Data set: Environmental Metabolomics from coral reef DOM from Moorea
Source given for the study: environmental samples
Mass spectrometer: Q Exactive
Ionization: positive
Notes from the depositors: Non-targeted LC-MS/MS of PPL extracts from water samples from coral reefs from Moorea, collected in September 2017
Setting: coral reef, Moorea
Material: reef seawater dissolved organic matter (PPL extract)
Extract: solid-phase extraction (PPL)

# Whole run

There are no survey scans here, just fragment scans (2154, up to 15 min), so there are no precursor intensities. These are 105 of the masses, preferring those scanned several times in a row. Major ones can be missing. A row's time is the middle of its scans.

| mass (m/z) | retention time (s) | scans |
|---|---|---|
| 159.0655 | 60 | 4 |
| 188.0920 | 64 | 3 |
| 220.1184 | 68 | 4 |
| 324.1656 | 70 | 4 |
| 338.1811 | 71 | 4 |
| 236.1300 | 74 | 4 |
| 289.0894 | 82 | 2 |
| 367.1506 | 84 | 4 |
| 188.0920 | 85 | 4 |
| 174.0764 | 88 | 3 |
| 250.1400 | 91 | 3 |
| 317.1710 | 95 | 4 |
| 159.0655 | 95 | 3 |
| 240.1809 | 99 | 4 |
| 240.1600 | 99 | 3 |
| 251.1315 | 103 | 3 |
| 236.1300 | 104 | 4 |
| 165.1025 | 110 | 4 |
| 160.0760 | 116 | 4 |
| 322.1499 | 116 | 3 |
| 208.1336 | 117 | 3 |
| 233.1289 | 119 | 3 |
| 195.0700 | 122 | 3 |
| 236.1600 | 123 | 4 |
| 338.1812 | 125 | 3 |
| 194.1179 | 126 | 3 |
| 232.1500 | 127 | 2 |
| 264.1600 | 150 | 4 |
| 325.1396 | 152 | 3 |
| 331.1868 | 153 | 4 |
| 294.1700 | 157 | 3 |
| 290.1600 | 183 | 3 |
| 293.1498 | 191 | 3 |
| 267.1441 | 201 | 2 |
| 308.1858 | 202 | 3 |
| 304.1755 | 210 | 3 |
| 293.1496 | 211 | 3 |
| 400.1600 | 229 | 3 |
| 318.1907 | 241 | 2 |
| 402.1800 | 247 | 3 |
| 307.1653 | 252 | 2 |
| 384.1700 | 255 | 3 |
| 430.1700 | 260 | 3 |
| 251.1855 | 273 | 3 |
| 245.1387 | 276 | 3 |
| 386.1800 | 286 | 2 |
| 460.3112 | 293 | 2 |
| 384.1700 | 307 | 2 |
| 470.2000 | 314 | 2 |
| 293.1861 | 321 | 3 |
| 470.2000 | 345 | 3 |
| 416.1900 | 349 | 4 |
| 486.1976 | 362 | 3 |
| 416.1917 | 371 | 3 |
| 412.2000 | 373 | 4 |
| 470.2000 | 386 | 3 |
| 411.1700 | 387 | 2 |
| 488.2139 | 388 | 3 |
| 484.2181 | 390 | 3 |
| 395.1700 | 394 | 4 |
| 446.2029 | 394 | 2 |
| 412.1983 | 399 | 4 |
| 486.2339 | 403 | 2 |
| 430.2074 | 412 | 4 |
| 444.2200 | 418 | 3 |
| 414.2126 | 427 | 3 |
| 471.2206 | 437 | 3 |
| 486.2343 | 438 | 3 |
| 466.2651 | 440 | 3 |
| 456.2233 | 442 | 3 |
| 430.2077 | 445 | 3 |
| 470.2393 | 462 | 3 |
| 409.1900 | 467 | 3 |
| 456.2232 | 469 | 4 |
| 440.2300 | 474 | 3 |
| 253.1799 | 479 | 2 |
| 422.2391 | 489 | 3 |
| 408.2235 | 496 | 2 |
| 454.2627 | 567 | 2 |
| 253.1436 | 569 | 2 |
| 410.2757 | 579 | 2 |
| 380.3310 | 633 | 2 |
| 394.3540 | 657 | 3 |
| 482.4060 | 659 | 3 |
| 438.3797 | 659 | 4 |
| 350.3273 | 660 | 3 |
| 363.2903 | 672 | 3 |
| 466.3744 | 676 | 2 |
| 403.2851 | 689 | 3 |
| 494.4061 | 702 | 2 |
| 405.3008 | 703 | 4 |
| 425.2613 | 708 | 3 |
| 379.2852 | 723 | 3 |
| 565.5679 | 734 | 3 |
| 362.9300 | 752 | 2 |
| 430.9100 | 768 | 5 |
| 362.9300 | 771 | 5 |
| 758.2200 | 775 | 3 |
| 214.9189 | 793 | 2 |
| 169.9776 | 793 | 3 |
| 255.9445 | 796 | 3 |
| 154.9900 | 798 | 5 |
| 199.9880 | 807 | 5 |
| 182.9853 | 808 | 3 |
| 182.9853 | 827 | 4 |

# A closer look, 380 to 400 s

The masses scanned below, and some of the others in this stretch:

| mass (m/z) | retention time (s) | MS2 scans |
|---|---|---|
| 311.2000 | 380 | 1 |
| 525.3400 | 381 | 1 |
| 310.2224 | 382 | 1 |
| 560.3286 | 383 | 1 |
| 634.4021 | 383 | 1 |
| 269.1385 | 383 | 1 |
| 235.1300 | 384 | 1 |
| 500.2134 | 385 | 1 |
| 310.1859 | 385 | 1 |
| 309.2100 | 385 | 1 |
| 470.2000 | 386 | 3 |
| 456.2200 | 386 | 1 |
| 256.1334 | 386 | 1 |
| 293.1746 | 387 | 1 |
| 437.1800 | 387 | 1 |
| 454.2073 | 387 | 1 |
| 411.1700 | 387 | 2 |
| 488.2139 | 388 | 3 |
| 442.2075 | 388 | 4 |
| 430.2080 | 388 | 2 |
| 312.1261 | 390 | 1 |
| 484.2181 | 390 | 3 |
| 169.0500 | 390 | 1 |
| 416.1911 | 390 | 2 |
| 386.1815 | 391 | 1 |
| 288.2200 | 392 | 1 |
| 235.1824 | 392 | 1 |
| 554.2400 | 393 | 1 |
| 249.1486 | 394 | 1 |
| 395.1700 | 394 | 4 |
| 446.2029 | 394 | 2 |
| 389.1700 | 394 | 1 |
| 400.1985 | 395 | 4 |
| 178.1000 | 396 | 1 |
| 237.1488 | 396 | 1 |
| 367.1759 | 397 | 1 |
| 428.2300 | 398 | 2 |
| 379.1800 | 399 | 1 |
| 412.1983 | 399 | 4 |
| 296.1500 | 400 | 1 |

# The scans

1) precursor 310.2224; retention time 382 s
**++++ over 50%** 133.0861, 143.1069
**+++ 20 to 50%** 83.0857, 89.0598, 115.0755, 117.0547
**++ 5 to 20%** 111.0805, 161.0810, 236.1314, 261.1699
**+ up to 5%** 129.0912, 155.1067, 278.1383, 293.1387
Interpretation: Likely formula C14H28O6 ([M+NH4]+, ion C14H32NO6+). (p = 0.96).
Peaks: 83.0857 C6H11+; 89.0598 C4H9O2+; 111.0805 C7H11O+; 115.0755 C6H11O2+; 117.0547 C5H9O3+; 133.0861 C6H13O3+; 143.1069 C8H15O2+; 161.0810 C7H13O4+; 261.1699 C13H25O5+

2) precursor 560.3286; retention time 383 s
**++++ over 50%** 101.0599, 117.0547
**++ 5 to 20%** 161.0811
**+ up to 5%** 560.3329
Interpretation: Likely formula C24H46O13 ([M+NH4]+, ion C24H50NO13+). (p = 0.99). Class: Carboxylic acids and derivatives.
Peaks: 101.0599 C5H9O2+; 117.0547 C5H9O3+; 161.0811 C7H13O4+; 560.3329 C24H50NO13+ (precursor)
Chance of each structure for C24H46O13 [M+NH4]+: CCOC(=O)CCOCCOCCOCCOCCOCCOCCOCCOCCOCC(=O)OC (0.10); COC(=O)CCCOCCOCCOCCOCCOCCOCCOCCOCCOCC(=O)OC (in silico) (0.04); COC(=O)COCCOCCOCCOCCOCCOCCOCCOCCOCCOCC(C)=O (in silico) (0.03); not listed (0.83)

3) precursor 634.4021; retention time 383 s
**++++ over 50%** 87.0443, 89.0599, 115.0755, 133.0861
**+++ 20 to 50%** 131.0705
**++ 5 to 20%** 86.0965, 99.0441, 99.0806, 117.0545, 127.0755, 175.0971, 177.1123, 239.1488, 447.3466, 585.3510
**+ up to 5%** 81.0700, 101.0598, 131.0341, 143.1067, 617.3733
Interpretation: Likely formula C28H56O14 ([M+NH4]+, ion C28H60NO14+). (p = 0.95).
Peaks: 81.0700 C6H9+; 87.0443 C4H7O2+; 89.0599 C4H9O2+; 99.0441 C5H7O2+; 99.0806 C6H11O+; 101.0598 C5H9O2+; 115.0755 C6H11O2+; 117.0545 C5H9O3+; 127.0755 C7H11O2+; 131.0341 C5H7O4+; 131.0705 C6H11O3+; 133.0861 C6H13O3+; 143.1067 C8H15O2+; 175.0971 C8H15O4+; 177.1123 C8H17O4+; 239.1488 C10H23O6+

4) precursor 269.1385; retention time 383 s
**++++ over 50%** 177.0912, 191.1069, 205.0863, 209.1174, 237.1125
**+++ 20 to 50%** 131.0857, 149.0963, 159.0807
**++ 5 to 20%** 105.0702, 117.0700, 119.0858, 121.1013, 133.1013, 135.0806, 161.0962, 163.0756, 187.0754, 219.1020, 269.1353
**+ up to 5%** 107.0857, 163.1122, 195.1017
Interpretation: Likely formula C14H20O5 ([M+H]+, ion C14H21O5+). (p = 0.98).
Peaks: 105.0702 C8H9+; 107.0857 C8H11+; 117.0700 C9H9+; 119.0858 C9H11+; 121.1013 C9H13+; 131.0857 C10H11+; 133.1013 C10H13+; 135.0806 C9H11O+; 149.0963 C10H13O+; 159.0807 C11H11O+; 161.0962 C11H13O+; 163.0756 C10H11O2+; 163.1122 C11H15O+; 177.0912 C11H13O2+ (loss of C3H8O3); 187.0754 C12H11O2+; 191.1069 C12H15O2+ (loss of C2H6O3); 195.1017 C11H15O3+ (loss of C3H6O2); 205.0863 C12H13O3+; 209.1174 C12H17O3+ (loss of C2H4O2); 219.1020 C13H15O3+; 237.1125 C13H17O4+ (loss of CH4O)

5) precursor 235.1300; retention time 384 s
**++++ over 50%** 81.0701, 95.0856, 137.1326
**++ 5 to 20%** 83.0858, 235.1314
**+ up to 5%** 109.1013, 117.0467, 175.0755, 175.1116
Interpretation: Ion formula probably C12H20NaO3+. The call may need more than this one scan. (p = 0.51).
Peaks: 81.0701 C6H9+; 83.0858 C6H11+; 95.0856 C7H11+; 137.1326 C10H17+ (loss of C2H3NaO3); 235.1314 C12H20NaO3+ (precursor)

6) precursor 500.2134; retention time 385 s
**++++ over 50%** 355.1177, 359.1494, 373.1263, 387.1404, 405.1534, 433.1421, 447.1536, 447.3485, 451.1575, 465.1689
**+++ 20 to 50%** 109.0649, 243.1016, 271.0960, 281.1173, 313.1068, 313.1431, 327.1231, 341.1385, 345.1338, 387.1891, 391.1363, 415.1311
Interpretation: Composition C23H34NO11+; not identified further. This scan alone may not settle the call.

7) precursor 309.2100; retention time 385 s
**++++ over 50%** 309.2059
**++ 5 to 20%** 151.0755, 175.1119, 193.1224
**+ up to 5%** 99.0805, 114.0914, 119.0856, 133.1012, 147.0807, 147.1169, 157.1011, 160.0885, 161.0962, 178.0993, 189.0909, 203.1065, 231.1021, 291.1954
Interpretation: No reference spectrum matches. Formula: undetermined. Low-mass fragments fit 147.1169 C11H15+, 99.0805 C6H11O+.

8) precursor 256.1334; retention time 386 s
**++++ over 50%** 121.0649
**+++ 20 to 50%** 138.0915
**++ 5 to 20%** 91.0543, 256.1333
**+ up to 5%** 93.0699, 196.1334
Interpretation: [M+H]+ of C16H17NO2; best candidate, uncertain: N-[2-(4-hydroxyphenyl)ethyl]-2-phenylacetamide, O=C(Cc1ccccc1)NCCc1ccc(O)cc1. (p = 0.67).
Peaks: 91.0543 C7H7+; 121.0649 C8H9O+; 138.0915 C8H12NO+; 256.1333 C16H18NO2+ (precursor)
Chance of each structure for C16H17NO2 [M+H]+: N-[2-(4-hydroxyphenyl)ethyl]-2-phenylacetamide, O=C(Cc1ccccc1)NCCc1ccc(O)cc1 (0.67); not listed (0.33)

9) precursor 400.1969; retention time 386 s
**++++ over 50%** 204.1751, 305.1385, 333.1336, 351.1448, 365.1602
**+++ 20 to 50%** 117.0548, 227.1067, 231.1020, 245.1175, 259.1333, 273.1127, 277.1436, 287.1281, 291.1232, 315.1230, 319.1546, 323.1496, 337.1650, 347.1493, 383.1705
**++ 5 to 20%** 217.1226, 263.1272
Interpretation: Composition C19H30NO8+; not identified further. (p = 1.00).
Peaks: 117.0548 C5H9O3+; 204.1751 C14H22N+; 217.1226 C14H17O2+; 259.1333 C16H19O3+; 263.1272 C15H19O4+; 273.1127 C16H17O4+; 277.1436 C16H21O4+; 287.1281 C17H19O4+; 291.1232 C16H19O5+; 305.1385 C17H21O5+; 315.1230 C18H19O5+; 319.1546 C18H23O5+; 323.1496 C17H23O6+ (loss of C2H7NO2); 333.1336 C18H21O6+; 337.1650 C18H25O6+ (loss of CH5NO2); 347.1493 C19H23O6+ (loss of 2 H2O + NH3); 351.1448 C18H23O7+; 365.1602 C19H25O7+ (loss of H2O + NH3); 383.1705 C19H27O8+ (loss of NH3)

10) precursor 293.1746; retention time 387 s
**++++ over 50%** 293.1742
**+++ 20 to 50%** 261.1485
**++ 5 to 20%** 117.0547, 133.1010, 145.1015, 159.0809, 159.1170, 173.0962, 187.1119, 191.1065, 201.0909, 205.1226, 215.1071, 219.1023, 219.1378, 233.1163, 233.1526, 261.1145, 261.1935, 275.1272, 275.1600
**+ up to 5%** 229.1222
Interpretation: Ion formula probably C17H25O4+. (p = 0.63).
Peaks: 117.0547 C5H9O3+; 133.1010 C10H13+; 145.1015 C11H13+; 159.0809 C11H11O+; 159.1170 C12H15+; 173.0962 C12H13O+; 187.1119 C13H15O+; 191.1065 C12H15O2+; 205.1226 C13H17O2+ (loss of C4H8O2); 215.1071 C14H15O2+; 219.1023 C13H15O3+ (loss of C4H10O); 219.1378 C14H19O2+ (loss of C3H6O2); 229.1222 C15H17O2+; 261.1485 C16H21O3+ (loss of CH4O); 293.1742 C17H25O4+ (precursor)

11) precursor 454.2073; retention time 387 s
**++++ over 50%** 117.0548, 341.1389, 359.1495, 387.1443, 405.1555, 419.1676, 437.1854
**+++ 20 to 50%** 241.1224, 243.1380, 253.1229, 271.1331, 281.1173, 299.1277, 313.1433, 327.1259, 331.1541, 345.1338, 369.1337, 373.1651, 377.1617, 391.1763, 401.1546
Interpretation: Composition C22H32NO9+; not identified further. (p = 1.00).
Peaks: 117.0548 C5H9O3+; 241.1224 C16H17O2+; 243.1380 C16H19O2+; 271.1331 C17H19O3+; 313.1433 C19H21O4+; 331.1541 C19H23O5+; 341.1389 C20H21O5+; 345.1338 C19H21O6+; 359.1495 C20H23O6+; 369.1337 C21H21O6+; 373.1651 C21H25O6+; 387.1443 C21H23O7+; 391.1763 C21H27O7+ (loss of CH5NO2); 405.1555 C21H25O8+

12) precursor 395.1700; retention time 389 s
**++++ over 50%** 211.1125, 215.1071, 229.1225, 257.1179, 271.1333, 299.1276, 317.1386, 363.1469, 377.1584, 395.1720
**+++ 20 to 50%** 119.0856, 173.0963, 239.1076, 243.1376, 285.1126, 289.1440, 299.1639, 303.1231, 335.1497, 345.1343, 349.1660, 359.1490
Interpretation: Likely formula C20H26O8 ([M+H]+, ion C20H27O8+). (p = 0.95).
Peaks: 119.0856 C9H11+; 173.0963 C12H13O+; 211.1125 C15H15O+; 215.1071 C14H15O2+; 229.1225 C15H17O2+; 243.1376 C16H19O2+; 257.1179 C16H17O3+; 271.1333 C17H19O3+; 285.1126 C17H17O4+; 289.1440 C17H21O4+; 299.1276 C18H19O4+; 299.1639 C19H23O3+ (loss of CH4O5); 303.1231 C17H19O5+ (loss of C3H8O3); 317.1386 C18H21O5+ (loss of C2H6O3); 335.1497 C18H23O6+ (loss of C2H4O2); 345.1343 C19H21O6+; 349.1660 C19H25O6+ (loss of CH2O2); 359.1490 C20H23O6+ (loss of 2 H2O); 395.1720 C20H27O8+ (precursor)

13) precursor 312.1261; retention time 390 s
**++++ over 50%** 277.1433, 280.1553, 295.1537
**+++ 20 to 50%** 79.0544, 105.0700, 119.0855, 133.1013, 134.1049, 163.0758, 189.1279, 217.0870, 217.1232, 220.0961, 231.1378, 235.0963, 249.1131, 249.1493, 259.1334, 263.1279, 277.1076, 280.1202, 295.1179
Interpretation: Composition C15H22NO4S+; not identified further. This scan alone may not settle the call. (p = 0.92).
Peaks: 79.0544 C6H7+; 105.0700 C8H9+; 119.0855 C9H11+; 133.1013 C10H13+; 163.0758 C10H11O2+; 189.1279 C13H17O+; 217.0870 C13H13O3+; 217.1232 C14H17O2+ (loss of CH5NO2S); 231.1378 C15H19O2+ (loss of H3NO2S); 235.0963 C13H15O4+ (loss of C2H7NS); 249.1131 C14H17O4+ (loss of CH5NS); 249.1493 C15H21O3+ (loss of HNOS); 263.1279 C15H19O4+ (loss of H3NS); 280.1553 C15H22NO4+ (loss of S)

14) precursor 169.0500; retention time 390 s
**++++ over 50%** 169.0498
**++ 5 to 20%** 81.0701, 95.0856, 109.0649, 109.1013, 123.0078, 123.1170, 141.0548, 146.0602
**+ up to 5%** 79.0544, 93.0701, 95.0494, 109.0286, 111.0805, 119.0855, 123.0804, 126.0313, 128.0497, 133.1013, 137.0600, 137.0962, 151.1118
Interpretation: Likely formula C8H8O4 ([M+H]+, ion C8H9O4+).

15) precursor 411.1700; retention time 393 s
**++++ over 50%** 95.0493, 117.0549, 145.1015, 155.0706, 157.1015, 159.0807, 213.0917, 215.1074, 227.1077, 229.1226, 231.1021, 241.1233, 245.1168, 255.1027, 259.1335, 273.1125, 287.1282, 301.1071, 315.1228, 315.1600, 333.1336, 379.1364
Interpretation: Reads as calcium adduct ion (CaC16H34NO6Cl+). (p = 0.64)

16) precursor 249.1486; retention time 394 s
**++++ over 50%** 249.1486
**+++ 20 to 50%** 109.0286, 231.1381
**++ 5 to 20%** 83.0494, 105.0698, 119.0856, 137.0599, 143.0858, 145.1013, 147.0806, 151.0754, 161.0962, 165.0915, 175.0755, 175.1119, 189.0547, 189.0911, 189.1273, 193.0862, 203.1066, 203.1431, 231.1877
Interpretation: Composition C15H21O3+; not identified further. (p = 1.00).
Peaks: 83.0494 C5H7O+; 105.0698 C8H9+; 109.0286 C6H5O2+; 119.0856 C9H11+; 137.0599 C8H9O2+; 143.0858 C11H11+; 145.1013 C11H13+; 147.0806 C10H11O+; 151.0754 C9H11O2+ (loss of C6H10O); 161.0962 C11H13O+ (loss of C4H8O2); 165.0915 C10H13O2+ (loss of C5H8O); 175.0755 C11H11O2+ (loss of C4H10O); 175.1119 C12H15O+ (loss of C3H6O2); 189.0911 C12H13O2+ (loss of C3H8O); 189.1273 C13H17O+ (loss of C2H4O2); 193.0862 C11H13O3+ (loss of C4H8); 203.1066 C13H15O2+ (loss of C2H6O); 203.1431 C14H19O+ (loss of CH2O2); 231.1381 C15H19O2+ (loss of H2O); 249.1486 C15H21O3+ (precursor)

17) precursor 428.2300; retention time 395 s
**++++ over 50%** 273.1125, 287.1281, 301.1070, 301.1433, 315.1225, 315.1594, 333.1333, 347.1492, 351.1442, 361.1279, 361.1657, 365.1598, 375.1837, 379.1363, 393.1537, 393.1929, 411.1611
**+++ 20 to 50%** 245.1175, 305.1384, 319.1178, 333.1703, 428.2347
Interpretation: Likely formula C21H30O8 ([M+NH4]+, ion C21H34NO8+). (p = 0.95).
Peaks: 301.1433 C18H21O4+; 315.1225 C18H19O5+; 315.1594 C19H23O4+; 333.1333 C18H21O6+; 333.1703 C19H25O5+; 347.1492 C19H23O6+; 351.1442 C18H23O7+; 361.1657 C20H25O6+; 365.1598 C19H25O7+

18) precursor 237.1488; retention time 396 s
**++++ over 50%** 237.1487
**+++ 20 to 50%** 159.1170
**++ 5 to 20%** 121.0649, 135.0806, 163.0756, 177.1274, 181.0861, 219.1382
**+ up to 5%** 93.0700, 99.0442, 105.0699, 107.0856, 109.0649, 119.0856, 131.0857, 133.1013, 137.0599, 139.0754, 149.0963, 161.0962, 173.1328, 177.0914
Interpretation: Likely formula C14H20O3 ([M+H]+, ion C14H21O3+). (p = 0.90).
Peaks: 93.0700 C7H9+; 99.0442 C5H7O2+; 105.0699 C8H9+; 107.0856 C8H11+; 109.0649 C7H9O+; 119.0856 C9H11+; 121.0649 C8H9O+; 131.0857 C10H11+; 133.1013 C10H13+; 135.0806 C9H11O+; 137.0599 C8H9O2+; 139.0754 C8H11O2+ (loss of C6H10O); 149.0963 C10H13O+ (loss of C4H8O2); 159.1170 C12H15+ (loss of C2H6O3); 161.0962 C11H13O+ (loss of C3H8O2); 163.0756 C10H11O2+ (loss of C4H10O); 173.1328 C13H17+ (loss of CH2O2 + H2O); 177.0914 C11H13O2+ (loss of C3H8O); 177.1274 C12H17O+ (loss of C2H4O2); 181.0861 C10H13O3+ (loss of C4H8); 219.1382 C14H19O2+ (loss of H2O); 237.1487 C14H21O3+ (precursor)

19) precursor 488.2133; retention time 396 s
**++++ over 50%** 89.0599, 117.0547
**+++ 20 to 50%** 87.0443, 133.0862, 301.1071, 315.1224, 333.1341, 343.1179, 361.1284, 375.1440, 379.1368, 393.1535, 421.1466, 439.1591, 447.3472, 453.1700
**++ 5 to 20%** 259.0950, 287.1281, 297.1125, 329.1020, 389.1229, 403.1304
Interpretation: Likely formula C22H30O11 ([M+NH4]+, ion C22H34NO11+). (p = 0.90).
Peaks: 87.0443 C4H7O2+; 89.0599 C4H9O2+; 117.0547 C5H9O3+; 133.0862 C6H13O3+; 343.1179 C19H19O6+; 361.1284 C19H21O7+; 375.1440 C20H23O7+; 389.1229 C20H21O8+

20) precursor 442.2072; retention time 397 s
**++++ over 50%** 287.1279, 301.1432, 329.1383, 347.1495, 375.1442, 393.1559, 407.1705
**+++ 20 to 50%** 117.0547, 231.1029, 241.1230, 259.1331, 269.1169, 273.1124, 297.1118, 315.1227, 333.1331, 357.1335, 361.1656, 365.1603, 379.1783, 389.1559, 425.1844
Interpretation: Composition C21H32NO9+; not identified further. (p = 1.00).
Peaks: 117.0547 C5H9O3+; 231.1029 C14H15O3+; 241.1230 C16H17O2+; 259.1331 C16H19O3+; 297.1118 C18H17O4+; 301.1432 C18H21O4+; 315.1227 C18H19O5+; 329.1383 C19H21O5+; 333.1331 C18H21O6+; 347.1495 C19H23O6+; 357.1335 C20H21O6+; 361.1656 C20H25O6+; 365.1603 C19H25O7+ (loss of C2H7NO2); 375.1442 C20H23O7+; 393.1559 C20H25O8+; 407.1705 C21H27O8+ (loss of H2O + NH3)

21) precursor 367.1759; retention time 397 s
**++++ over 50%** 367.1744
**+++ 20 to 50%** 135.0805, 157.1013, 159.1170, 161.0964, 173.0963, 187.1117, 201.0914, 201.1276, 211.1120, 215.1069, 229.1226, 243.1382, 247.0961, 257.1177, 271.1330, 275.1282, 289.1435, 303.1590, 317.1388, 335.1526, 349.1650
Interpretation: Composition C19H27O7+; not identified further. (p = 1.00).
Peaks: 135.0805 C9H11O+; 157.1013 C12H13+; 159.1170 C12H15+; 161.0964 C11H13O+; 173.0963 C12H13O+; 187.1117 C13H15O+; 201.0914 C13H13O2+; 201.1276 C14H17O+; 215.1069 C14H15O2+; 229.1226 C15H17O2+; 243.1382 C16H19O2+; 247.0961 C14H15O4+; 257.1177 C16H17O3+; 271.1330 C17H19O3+; 275.1282 C16H19O4+ (loss of C3H8O3); 289.1435 C17H21O4+ (loss of C2H6O3); 303.1590 C18H23O4+ (loss of CH2O2 + H2O); 317.1388 C18H21O5+; 349.1650 C19H25O6+ (loss of H2O); 367.1744 C19H27O7+ (precursor)

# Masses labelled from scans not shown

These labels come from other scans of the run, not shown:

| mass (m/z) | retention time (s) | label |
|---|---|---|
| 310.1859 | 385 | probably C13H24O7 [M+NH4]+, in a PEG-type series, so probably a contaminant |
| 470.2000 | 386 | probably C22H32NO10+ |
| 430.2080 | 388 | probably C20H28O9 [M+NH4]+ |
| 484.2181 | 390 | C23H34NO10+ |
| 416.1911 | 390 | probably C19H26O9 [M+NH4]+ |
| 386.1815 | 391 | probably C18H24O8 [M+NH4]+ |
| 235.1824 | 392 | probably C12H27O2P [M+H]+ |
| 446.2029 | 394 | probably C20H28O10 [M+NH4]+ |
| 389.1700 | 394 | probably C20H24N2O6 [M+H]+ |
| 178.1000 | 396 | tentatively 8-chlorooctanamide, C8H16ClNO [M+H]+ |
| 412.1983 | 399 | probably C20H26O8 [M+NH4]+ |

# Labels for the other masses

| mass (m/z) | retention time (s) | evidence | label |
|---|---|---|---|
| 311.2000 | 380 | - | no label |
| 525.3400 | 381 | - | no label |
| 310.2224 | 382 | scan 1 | probably C14H28O6 [M+NH4]+ |
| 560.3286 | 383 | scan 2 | probably C24H46O13 [M+NH4]+, in a PEG-type series, so probably a contaminant |
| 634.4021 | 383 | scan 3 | probably C28H56O14 [M+NH4]+, in a PEG-type series, so probably a contaminant |
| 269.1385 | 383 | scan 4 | probably C14H20O5 [M+H]+ |
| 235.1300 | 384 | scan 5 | tentatively C12H20NaO3+ |
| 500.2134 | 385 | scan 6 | probably C23H34NO11+ |
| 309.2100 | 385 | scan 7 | no label |
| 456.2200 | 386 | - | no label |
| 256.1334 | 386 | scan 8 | tentatively N-[2-(4-hydroxyphenyl)ethyl]-2-phenylacetamide, C16H17NO2 [M+H]+ |
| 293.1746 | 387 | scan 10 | tentatively C17H25O4+ |
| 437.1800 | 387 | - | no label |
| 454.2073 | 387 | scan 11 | C22H32NO9+ |
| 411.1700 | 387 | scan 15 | probably a calcium adduct ion |
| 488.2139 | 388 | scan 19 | probably C22H30O11 [M+NH4]+ |
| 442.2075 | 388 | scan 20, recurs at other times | C21H32NO9+ (perhaps background, or a peak's tail) |
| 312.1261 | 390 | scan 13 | probably C15H22NO4S+ |
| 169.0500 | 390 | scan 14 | probably C8H8O4 [M+H]+ |
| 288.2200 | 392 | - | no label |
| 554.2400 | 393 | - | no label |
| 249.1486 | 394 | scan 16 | C15H21O3+ |
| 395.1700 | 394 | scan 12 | probably C20H26O8 [M+H]+ |
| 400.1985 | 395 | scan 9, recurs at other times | C19H30NO8+ (perhaps background, or a peak's tail) |
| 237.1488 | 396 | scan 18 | probably C14H20O3 [M+H]+ |
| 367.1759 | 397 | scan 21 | C19H27O7+ |
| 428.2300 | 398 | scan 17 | probably C21H30O8 [M+NH4]+ |
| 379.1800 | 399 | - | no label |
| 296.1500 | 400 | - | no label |